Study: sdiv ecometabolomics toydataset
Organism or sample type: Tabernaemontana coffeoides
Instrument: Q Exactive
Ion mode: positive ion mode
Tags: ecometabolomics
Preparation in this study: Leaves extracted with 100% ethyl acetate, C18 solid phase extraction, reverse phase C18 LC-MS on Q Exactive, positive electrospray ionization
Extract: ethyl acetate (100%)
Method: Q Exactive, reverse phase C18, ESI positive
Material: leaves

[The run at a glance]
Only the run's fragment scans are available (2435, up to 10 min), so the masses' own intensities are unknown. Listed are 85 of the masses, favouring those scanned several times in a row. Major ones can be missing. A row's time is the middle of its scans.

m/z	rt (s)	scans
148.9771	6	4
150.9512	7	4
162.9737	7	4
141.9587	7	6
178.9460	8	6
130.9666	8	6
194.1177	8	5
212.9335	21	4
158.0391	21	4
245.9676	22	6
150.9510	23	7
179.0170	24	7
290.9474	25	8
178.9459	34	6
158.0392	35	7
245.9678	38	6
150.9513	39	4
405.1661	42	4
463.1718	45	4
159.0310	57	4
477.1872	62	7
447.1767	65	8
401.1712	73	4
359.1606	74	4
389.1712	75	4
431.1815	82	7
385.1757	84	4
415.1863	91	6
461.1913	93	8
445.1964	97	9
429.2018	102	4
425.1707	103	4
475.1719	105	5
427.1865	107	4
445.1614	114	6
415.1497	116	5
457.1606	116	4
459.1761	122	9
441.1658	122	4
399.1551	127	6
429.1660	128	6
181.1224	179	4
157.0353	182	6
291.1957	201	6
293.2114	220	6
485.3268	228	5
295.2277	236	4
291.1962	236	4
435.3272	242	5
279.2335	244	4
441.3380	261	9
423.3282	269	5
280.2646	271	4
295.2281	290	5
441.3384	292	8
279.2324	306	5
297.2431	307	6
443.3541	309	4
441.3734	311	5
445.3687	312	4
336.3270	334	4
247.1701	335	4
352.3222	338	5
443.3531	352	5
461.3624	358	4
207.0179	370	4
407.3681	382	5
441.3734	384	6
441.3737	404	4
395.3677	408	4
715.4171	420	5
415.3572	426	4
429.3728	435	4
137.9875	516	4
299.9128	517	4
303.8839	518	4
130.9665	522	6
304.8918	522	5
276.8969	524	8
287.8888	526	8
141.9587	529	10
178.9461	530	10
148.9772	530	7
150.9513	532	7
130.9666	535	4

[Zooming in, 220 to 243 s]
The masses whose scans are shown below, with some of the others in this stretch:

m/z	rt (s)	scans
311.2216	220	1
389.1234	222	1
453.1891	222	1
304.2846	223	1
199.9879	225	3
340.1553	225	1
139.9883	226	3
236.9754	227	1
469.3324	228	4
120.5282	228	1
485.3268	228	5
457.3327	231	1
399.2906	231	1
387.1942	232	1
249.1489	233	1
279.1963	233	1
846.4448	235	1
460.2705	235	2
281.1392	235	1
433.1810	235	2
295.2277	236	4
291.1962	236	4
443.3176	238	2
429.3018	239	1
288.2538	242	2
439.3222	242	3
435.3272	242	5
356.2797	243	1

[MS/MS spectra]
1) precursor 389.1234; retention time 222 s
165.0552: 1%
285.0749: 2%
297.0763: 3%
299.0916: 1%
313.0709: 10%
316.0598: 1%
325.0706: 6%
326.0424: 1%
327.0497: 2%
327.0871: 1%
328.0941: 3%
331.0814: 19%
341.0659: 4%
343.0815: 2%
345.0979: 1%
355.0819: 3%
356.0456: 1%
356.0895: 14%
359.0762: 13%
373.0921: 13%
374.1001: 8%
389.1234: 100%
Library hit: Artemetin; C20H20O8; [M+H]+; COc1ccc(-c2oc3cc(OC)c(OC)c(O)c3c(=O)c2OC)cc1OC. (Phenylpropanoids and polyketides > Flavonoids).
Peak assignments:
165.0552: C9H9O3+
297.0763: C17H13O5+ loss of C3H8O3
299.0916: C17H15O5+ loss of C3H6O3
313.0709: C17H13O6+ loss of C3H8O2
325.0706: C18H13O6+
327.0497: C17H11O7+
327.0871: C18H15O6+ loss of C2H6O2
328.0941: C18H16O6+•
331.0814: C17H15O7+ loss of C3H6O
341.0659: C18H13O7+
343.0815: C18H15O7+ loss of C2H6O
345.0979: C18H17O7+ loss of C2H4O
355.0819: C19H15O7+
356.0895: C19H16O7+•
359.0762: C18H15O8+ loss of C2H6
373.0921: C19H17O8+ loss of CH4
374.1001: C19H18O8+•
389.1234: C20H21O8+ (precursor)

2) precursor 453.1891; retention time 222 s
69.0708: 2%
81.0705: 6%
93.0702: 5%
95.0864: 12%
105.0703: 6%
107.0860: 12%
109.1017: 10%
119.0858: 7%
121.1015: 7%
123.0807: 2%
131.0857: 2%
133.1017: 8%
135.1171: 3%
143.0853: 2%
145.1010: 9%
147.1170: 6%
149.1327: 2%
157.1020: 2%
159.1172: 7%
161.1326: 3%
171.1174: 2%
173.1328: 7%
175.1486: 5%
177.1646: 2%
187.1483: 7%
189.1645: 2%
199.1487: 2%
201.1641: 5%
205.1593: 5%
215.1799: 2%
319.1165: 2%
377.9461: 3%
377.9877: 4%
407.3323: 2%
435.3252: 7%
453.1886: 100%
Ion formula probably C24H30NaO7+. Confidence 0.53.
Peak assignments:
69.0708: C5H9+
81.0705: C6H9+
93.0702: C7H9+
95.0864: C7H11+
105.0703: C8H9+
107.0860: C8H11+
109.1017: C8H13+
119.0858: C9H11+
123.0807: C8H11O+
131.0857: C10H11+
133.1017: C10H13+
135.1171: C10H15+
143.0853: C11H11+
145.1010: C11H13+
147.1170: C11H15+
149.1327: C11H17+
157.1020: C12H13+
159.1172: C12H15+
161.1326: C12H17+
171.1174: C13H15+
173.1328: C13H17+
175.1486: C13H19+
177.1646: C13H21+
187.1483: C14H19+
189.1645: C14H21+
199.1487: C15H19+
201.1641: C15H21+
205.1593: C14H21O+
215.1799: C16H23+
319.1165: C15H20NaO6+
453.1886: C24H30NaO7+ (precursor)

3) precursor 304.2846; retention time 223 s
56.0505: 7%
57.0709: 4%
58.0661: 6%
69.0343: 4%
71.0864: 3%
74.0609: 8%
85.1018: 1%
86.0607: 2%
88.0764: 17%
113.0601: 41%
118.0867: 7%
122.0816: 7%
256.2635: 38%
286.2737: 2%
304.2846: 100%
Composition C17H38NO3+; not identified further. Confidence 0.99. Likely class: Organonitrogen compounds.
Peak assignments:
56.0505: C3H6N+
57.0709: C4H9+
58.0661: C3H8N+
69.0343: C4H5O+
71.0864: C5H11+
74.0609: C3H8NO+
86.0607: C4H8NO+
88.0764: C4H10NO+
113.0601: C6H9O2+
118.0867: C5H12NO2+
122.0816: C4H12NO3+
256.2635: C16H34NO+ loss of CH4O2
286.2737: C17H36NO2+ loss of H2O
304.2846: C17H38NO3+ (precursor)

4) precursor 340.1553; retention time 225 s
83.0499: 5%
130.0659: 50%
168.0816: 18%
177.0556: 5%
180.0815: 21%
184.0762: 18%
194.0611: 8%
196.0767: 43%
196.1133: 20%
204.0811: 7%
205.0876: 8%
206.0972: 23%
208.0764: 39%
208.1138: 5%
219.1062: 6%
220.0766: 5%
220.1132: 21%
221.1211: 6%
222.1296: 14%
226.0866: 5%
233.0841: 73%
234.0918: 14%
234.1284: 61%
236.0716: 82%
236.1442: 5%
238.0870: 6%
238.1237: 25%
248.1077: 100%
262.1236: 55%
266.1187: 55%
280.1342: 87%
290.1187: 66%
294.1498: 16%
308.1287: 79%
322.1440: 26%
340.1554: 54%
C20H22NO4+; most likely C20H21NO4 as [M+H]+. No structure assigned. Confidence 0.82.
Peak assignments:
83.0499: C5H7O+
130.0659: C9H8N+
168.0816: C12H10N+
177.0556: C10H9O3+
180.0815: C13H10N+
184.0762: C12H10NO+
194.0611: C13H8NO+
196.0767: C13H10NO+
196.1133: C14H14N+
204.0811: C15H10N+
205.0876: C12H13O3+
206.0972: C15H12N+
208.0764: C14H10NO+
208.1138: C15H14N+
220.0766: C15H10NO+
220.1132: C16H14N+
222.1296: C16H16N+
226.0866: C14H12NO2+
233.0841: C16H11NO+•
234.0918: C16H12NO+
234.1284: C17H16N+
236.0716: C15H10NO2+
236.1442: C17H18N+
238.0870: C15H12NO2+
238.1237: C16H16NO+
248.1077: C17H14NO+ loss of C3H8O3
262.1236: C18H16NO+ loss of C2H6O3
266.1187: C17H16NO2+ loss of C3H6O2
280.1342: C18H18NO2+ loss of C2H4O2
290.1187: C19H16NO2+
294.1498: C19H20NO2+ loss of CH2O2
308.1287: C19H18NO3+ loss of CH4O
322.1440: C20H20NO3+ loss of H2O
340.1554: C20H22NO4+ (precursor)

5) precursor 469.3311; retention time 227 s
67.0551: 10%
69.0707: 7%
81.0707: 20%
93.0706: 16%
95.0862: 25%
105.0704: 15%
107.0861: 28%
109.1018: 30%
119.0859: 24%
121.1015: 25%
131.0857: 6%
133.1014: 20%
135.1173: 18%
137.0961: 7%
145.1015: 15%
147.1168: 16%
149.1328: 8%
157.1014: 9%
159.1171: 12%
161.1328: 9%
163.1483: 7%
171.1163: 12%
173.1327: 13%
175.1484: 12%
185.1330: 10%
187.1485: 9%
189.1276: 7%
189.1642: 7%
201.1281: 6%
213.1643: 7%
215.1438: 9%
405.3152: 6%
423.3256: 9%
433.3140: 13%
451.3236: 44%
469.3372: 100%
Composition C30H45O4+; not identified further. Confidence 1.00. Likely class: Prenol lipids.
Peak assignments:
67.0551: C5H7+
69.0707: C5H9+
81.0707: C6H9+
93.0706: C7H9+
95.0862: C7H11+
105.0704: C8H9+
107.0861: C8H11+
109.1018: C8H13+
119.0859: C9H11+
131.0857: C10H11+
133.1014: C10H13+
135.1173: C10H15+
137.0961: C9H13O+
145.1015: C11H13+
147.1168: C11H15+
149.1328: C11H17+
157.1014: C12H13+
159.1171: C12H15+
161.1328: C12H17+
163.1483: C12H19+
173.1327: C13H17+
175.1484: C13H19+
185.1330: C14H17+
187.1485: C14H19+
189.1276: C13H17O+
189.1642: C14H21+
201.1281: C14H17O+
213.1643: C16H21+
215.1438: C15H19O+
405.3152: C29H41O+ loss of CH2O2 + H2O
423.3256: C29H43O2+ loss of CH2O2
433.3140: C30H41O2+ loss of 2 H2O
451.3236: C30H43O3+ loss of H2O
469.3372: C30H45O4+ (precursor)

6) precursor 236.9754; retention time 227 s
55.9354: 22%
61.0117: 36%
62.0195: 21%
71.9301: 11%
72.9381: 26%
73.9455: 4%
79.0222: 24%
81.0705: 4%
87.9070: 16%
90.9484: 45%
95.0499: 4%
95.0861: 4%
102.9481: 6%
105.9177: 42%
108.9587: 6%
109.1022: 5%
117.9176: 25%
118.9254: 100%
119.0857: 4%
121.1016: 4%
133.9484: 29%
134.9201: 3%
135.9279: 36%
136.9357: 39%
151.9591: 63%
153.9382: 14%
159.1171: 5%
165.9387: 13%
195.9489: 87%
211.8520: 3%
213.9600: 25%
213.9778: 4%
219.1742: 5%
Likely inorganic or metal-containing ion. Confidence 0.80.

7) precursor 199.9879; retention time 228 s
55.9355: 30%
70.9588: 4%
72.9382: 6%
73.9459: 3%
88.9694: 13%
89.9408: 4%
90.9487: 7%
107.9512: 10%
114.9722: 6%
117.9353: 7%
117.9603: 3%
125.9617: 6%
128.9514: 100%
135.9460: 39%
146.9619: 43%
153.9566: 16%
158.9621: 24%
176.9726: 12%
Likely inorganic or metal-containing ion. Confidence 0.80.

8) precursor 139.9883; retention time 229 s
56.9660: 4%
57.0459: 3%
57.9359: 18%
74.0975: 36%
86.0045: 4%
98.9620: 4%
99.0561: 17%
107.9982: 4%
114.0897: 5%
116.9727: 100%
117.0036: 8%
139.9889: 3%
Likely inorganic or metal-containing ion. A better scan would help confirm this. Confidence 0.77.

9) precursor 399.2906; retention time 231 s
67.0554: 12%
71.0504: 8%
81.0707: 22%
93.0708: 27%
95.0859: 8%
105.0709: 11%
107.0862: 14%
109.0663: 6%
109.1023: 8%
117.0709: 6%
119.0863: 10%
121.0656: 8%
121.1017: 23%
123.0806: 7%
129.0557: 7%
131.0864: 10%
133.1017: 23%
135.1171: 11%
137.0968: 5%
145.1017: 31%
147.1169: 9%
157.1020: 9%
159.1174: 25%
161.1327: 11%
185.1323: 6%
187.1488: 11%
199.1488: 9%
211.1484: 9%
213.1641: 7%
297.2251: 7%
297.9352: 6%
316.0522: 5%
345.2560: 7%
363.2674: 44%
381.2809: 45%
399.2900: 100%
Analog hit: 9-acetyl-17-hydroxy-10,14-dimethyl-20-oxahexacyclo[11.9.0.0<2,10>.0<4,9>.0<14, 19>.0<19,21>]docosane | CC(=O)C12CCCCC1CC1C3CC4OC45CC(O)CCC5(C)C3CCC12C | [M+H-H2O]+ | delta +30.0106 | +CH2O. 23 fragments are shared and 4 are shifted. That gives C26H39O3+. The formula is firmer than the structure.
Peak assignments:
67.0554: C5H7+
81.0707: C6H9+
93.0708: C7H9+
95.0859: C7H11+
105.0709: C8H9+
107.0862: C8H11+
109.0663: C7H9O+
109.1023: C8H13+
117.0709: C9H9+
119.0863: C9H11+
121.0656: C8H9O+
123.0806: C8H11O+
131.0864: C10H11+
133.1017: C10H13+
135.1171: C10H15+
137.0968: C9H13O+
145.1017: C11H13+
147.1169: C11H15+
157.1020: C12H13+
159.1174: C12H15+
161.1327: C12H17+
185.1323: C14H17+
187.1488: C14H19+
199.1488: C15H19+
211.1484: C16H19+
213.1641: C16H21+
363.2674: C26H35O+ loss of 2 H2O
381.2809: C26H37O2+ loss of H2O
399.2900: C26H39O3+ (precursor)

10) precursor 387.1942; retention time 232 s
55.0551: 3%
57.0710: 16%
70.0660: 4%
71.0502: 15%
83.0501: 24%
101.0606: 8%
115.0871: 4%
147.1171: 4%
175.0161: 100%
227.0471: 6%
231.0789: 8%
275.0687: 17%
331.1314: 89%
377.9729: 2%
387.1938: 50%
Ion formula probably C21H27N2O5+. Confidence 0.75.
Peak assignments:
57.0710: C4H9+
71.0502: C4H7O+
83.0501: C5H7O+
101.0606: C5H9O2+
227.0471: C12H7N2O3+
231.0789: C12H11N2O3+
275.0687: C13H11N2O5+
331.1314: C17H19N2O5+ loss of C4H8
387.1938: C21H27N2O5+ (precursor)

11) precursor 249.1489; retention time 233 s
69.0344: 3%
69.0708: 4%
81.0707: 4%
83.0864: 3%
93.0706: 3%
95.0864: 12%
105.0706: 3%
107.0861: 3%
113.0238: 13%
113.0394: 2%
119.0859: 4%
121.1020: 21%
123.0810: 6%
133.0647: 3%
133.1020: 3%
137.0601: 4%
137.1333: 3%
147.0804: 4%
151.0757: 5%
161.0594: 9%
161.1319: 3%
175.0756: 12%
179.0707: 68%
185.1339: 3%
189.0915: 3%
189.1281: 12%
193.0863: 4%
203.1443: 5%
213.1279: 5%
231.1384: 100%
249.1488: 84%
C15H21O3+; most likely C15H20O3 as [M+H]+. No structure assigned. Confidence 0.77.
Peak assignments:
69.0708: C5H9+
95.0864: C7H11+
113.0238: C5H5O3+
119.0859: C9H11+
123.0810: C8H11O+
137.0601: C8H9O2+
151.0757: C9H11O2+ loss of C6H10O
161.0594: C10H9O2+ loss of C5H12O
175.0756: C11H11O2+ loss of C4H10O
179.0707: C10H11O3+ loss of C5H10
189.1281: C13H17O+ loss of C2H4O2
193.0863: C11H13O3+ loss of C4H8
203.1443: C14H19O+ loss of CH2O2
213.1279: C15H17O+ loss of 2 H2O
231.1384: C15H19O2+ loss of H2O
249.1488: C15H21O3+ (precursor)

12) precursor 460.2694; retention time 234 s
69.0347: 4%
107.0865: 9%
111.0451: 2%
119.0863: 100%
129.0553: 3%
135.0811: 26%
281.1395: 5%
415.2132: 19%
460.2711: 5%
Ion formula probably C26H38NO6+. A better scan would help confirm this. Confidence 0.76.
Peak assignments:
69.0347: C4H5O+
107.0865: C8H11+
119.0863: C9H11+
135.0811: C9H11O+
281.1395: C15H21O5+
415.2132: C24H31O6+ loss of C2H7N
460.2711: C26H38NO6+ (precursor)

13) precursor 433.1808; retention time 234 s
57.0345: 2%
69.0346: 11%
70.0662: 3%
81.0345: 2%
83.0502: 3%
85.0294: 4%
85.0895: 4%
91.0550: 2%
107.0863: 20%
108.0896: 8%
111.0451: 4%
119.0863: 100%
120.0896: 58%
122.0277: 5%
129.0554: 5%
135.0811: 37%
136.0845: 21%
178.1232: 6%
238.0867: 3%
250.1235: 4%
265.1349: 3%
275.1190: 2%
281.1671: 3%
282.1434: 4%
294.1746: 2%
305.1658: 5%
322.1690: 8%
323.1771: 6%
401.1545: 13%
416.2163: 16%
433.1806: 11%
Losses from the precursor: CH4O to 401.1545. By mass alone: 119.0863 C9H11+, 107.0863 C8H11+, 69.0346 C4H5O+. Ranked ion formulas (unconfirmed): C22H29N2O5S+ 0.14.

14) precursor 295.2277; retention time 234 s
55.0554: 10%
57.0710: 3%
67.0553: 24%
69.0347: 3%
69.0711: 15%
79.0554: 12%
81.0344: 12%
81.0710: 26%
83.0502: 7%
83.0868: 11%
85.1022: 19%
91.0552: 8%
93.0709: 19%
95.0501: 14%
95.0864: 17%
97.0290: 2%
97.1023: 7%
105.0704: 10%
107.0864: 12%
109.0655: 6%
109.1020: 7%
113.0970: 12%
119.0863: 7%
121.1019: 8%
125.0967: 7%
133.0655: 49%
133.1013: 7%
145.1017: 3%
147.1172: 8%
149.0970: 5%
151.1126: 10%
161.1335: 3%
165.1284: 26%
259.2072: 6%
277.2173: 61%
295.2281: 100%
Ion formula probably C18H31O3+. Confidence 0.80.
Peak assignments:
55.0554: C4H7+
57.0710: C4H9+
67.0553: C5H7+
69.0347: C4H5O+
69.0711: C5H9+
79.0554: C6H7+
81.0344: C5H5O+
81.0710: C6H9+
83.0502: C5H7O+
83.0868: C6H11+
85.1022: C6H13+
91.0552: C7H7+
93.0709: C7H9+
95.0501: C6H7O+
95.0864: C7H11+
97.0290: C5H5O2+
97.1023: C7H13+
105.0704: C8H9+
107.0864: C8H11+
109.0655: C7H9O+
109.1020: C8H13+
113.0970: C7H13O+
119.0863: C9H11+
125.0967: C8H13O+
133.0655: C9H9O+
133.1013: C10H13+
145.1017: C11H13+
147.1172: C11H15+
149.0970: C10H13O+
151.1126: C10H15O+
161.1335: C12H17+
165.1284: C11H17O+
259.2072: C18H27O+ loss of 2 H2O
277.2173: C18H29O2+ loss of H2O
295.2281: C18H31O3+ (precursor)

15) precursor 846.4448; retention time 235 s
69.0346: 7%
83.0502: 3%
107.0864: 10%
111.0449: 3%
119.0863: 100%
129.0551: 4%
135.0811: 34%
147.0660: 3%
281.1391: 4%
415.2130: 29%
By mass alone: 119.0863 C9H11+, 107.0864 C8H11+, 69.0346 C4H5O+.

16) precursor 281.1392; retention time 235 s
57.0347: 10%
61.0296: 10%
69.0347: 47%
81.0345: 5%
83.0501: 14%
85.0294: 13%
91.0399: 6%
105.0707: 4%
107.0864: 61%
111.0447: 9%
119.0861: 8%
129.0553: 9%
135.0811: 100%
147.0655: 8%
Composition C15H21O5+; not identified further. Confidence 1.00.
Ranked candidates for C15H22O6 [M+H-H2O]+:
Cc1ccc(C2OC(CO)C(O)C(C(O)CO)O2)cc1C, p=0.27
Cc1ccc(C2OCC(O)C(C(O)C(O)CO)O2)cc1C, p=0.09
Cc1ccc(C2OCC(O)C(C(O)C(O)CO)O2)c(C)c1, p=0.07
other, p=0.57
Peak assignments:
57.0347: C3H5O+
61.0296: C2H5O2+
69.0347: C4H5O+
81.0345: C5H5O+
83.0501: C5H7O+
85.0294: C4H5O2+
91.0399: C3H7O3+
105.0707: C8H9+
107.0864: C8H11+
111.0447: C6H7O2+
119.0861: C9H11+
129.0553: C6H9O3+
135.0811: C9H11O+
147.0655: C6H11O4+

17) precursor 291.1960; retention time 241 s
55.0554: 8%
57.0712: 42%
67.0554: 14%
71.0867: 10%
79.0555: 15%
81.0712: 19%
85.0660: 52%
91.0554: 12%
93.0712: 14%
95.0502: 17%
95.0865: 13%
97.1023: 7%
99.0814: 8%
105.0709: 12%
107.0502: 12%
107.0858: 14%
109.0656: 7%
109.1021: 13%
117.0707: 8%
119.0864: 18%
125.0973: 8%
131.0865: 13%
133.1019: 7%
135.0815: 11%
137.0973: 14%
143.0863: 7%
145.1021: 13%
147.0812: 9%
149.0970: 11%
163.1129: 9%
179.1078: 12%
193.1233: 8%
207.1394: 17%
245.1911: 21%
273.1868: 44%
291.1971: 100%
Composition C18H27O3+; not identified further. Confidence 0.99.
Peak assignments:
55.0554: C4H7+
57.0712: C4H9+
67.0554: C5H7+
71.0867: C5H11+
79.0555: C6H7+
81.0712: C6H9+
85.0660: C5H9O+
91.0554: C7H7+
93.0712: C7H9+
95.0502: C6H7O+
95.0865: C7H11+
97.1023: C7H13+
99.0814: C6H11O+
105.0709: C8H9+
107.0502: C7H7O+
107.0858: C8H11+
109.0656: C7H9O+
109.1021: C8H13+
117.0707: C9H9+
119.0864: C9H11+
125.0973: C8H13O+
131.0865: C10H11+
133.1019: C10H13+
135.0815: C9H11O+
137.0973: C9H13O+
143.0863: C11H11+
145.1021: C11H13+
147.0812: C10H11O+
149.0970: C10H13O+
163.1129: C11H15O+
179.1078: C11H15O2+
193.1233: C12H17O2+ loss of C6H10O
207.1394: C13H19O2+ loss of C5H8O
245.1911: C17H25O+ loss of CH2O2
273.1868: C18H25O2+ loss of H2O
291.1971: C18H27O3+ (precursor)

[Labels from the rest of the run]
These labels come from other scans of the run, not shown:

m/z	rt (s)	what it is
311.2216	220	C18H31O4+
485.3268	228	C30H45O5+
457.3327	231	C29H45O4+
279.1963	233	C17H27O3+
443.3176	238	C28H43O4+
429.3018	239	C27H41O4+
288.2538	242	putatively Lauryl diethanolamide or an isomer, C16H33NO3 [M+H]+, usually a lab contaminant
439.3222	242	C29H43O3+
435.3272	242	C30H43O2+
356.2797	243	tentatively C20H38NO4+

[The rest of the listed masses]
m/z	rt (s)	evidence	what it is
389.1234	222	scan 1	putatively Artemetin, C20H20O8 [M+H]+
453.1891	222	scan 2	tentatively C24H30NaO7+
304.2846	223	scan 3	C17H38NO3+
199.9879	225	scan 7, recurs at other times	probably an inorganic or metal-containing ion (perhaps background, or a peak's tail)
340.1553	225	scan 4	probably C20H21NO4 [M+H]+
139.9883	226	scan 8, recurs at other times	probably an inorganic or metal-containing ion (perhaps background, or a peak's tail)
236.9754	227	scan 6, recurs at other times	probably an inorganic or metal-containing ion (perhaps background, or a peak's tail)
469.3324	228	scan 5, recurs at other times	C30H45O4+ (perhaps background, or a peak's tail)
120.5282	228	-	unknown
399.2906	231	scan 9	C26H39O3+
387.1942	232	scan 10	tentatively C21H27N2O5+
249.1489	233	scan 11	probably C15H20O3 [M+H]+
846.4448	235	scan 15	unknown
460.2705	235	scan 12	tentatively C26H38NO6+
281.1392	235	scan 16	C15H21O5+
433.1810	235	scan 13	unknown
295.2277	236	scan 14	tentatively C18H31O3+
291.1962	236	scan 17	C18H27O3+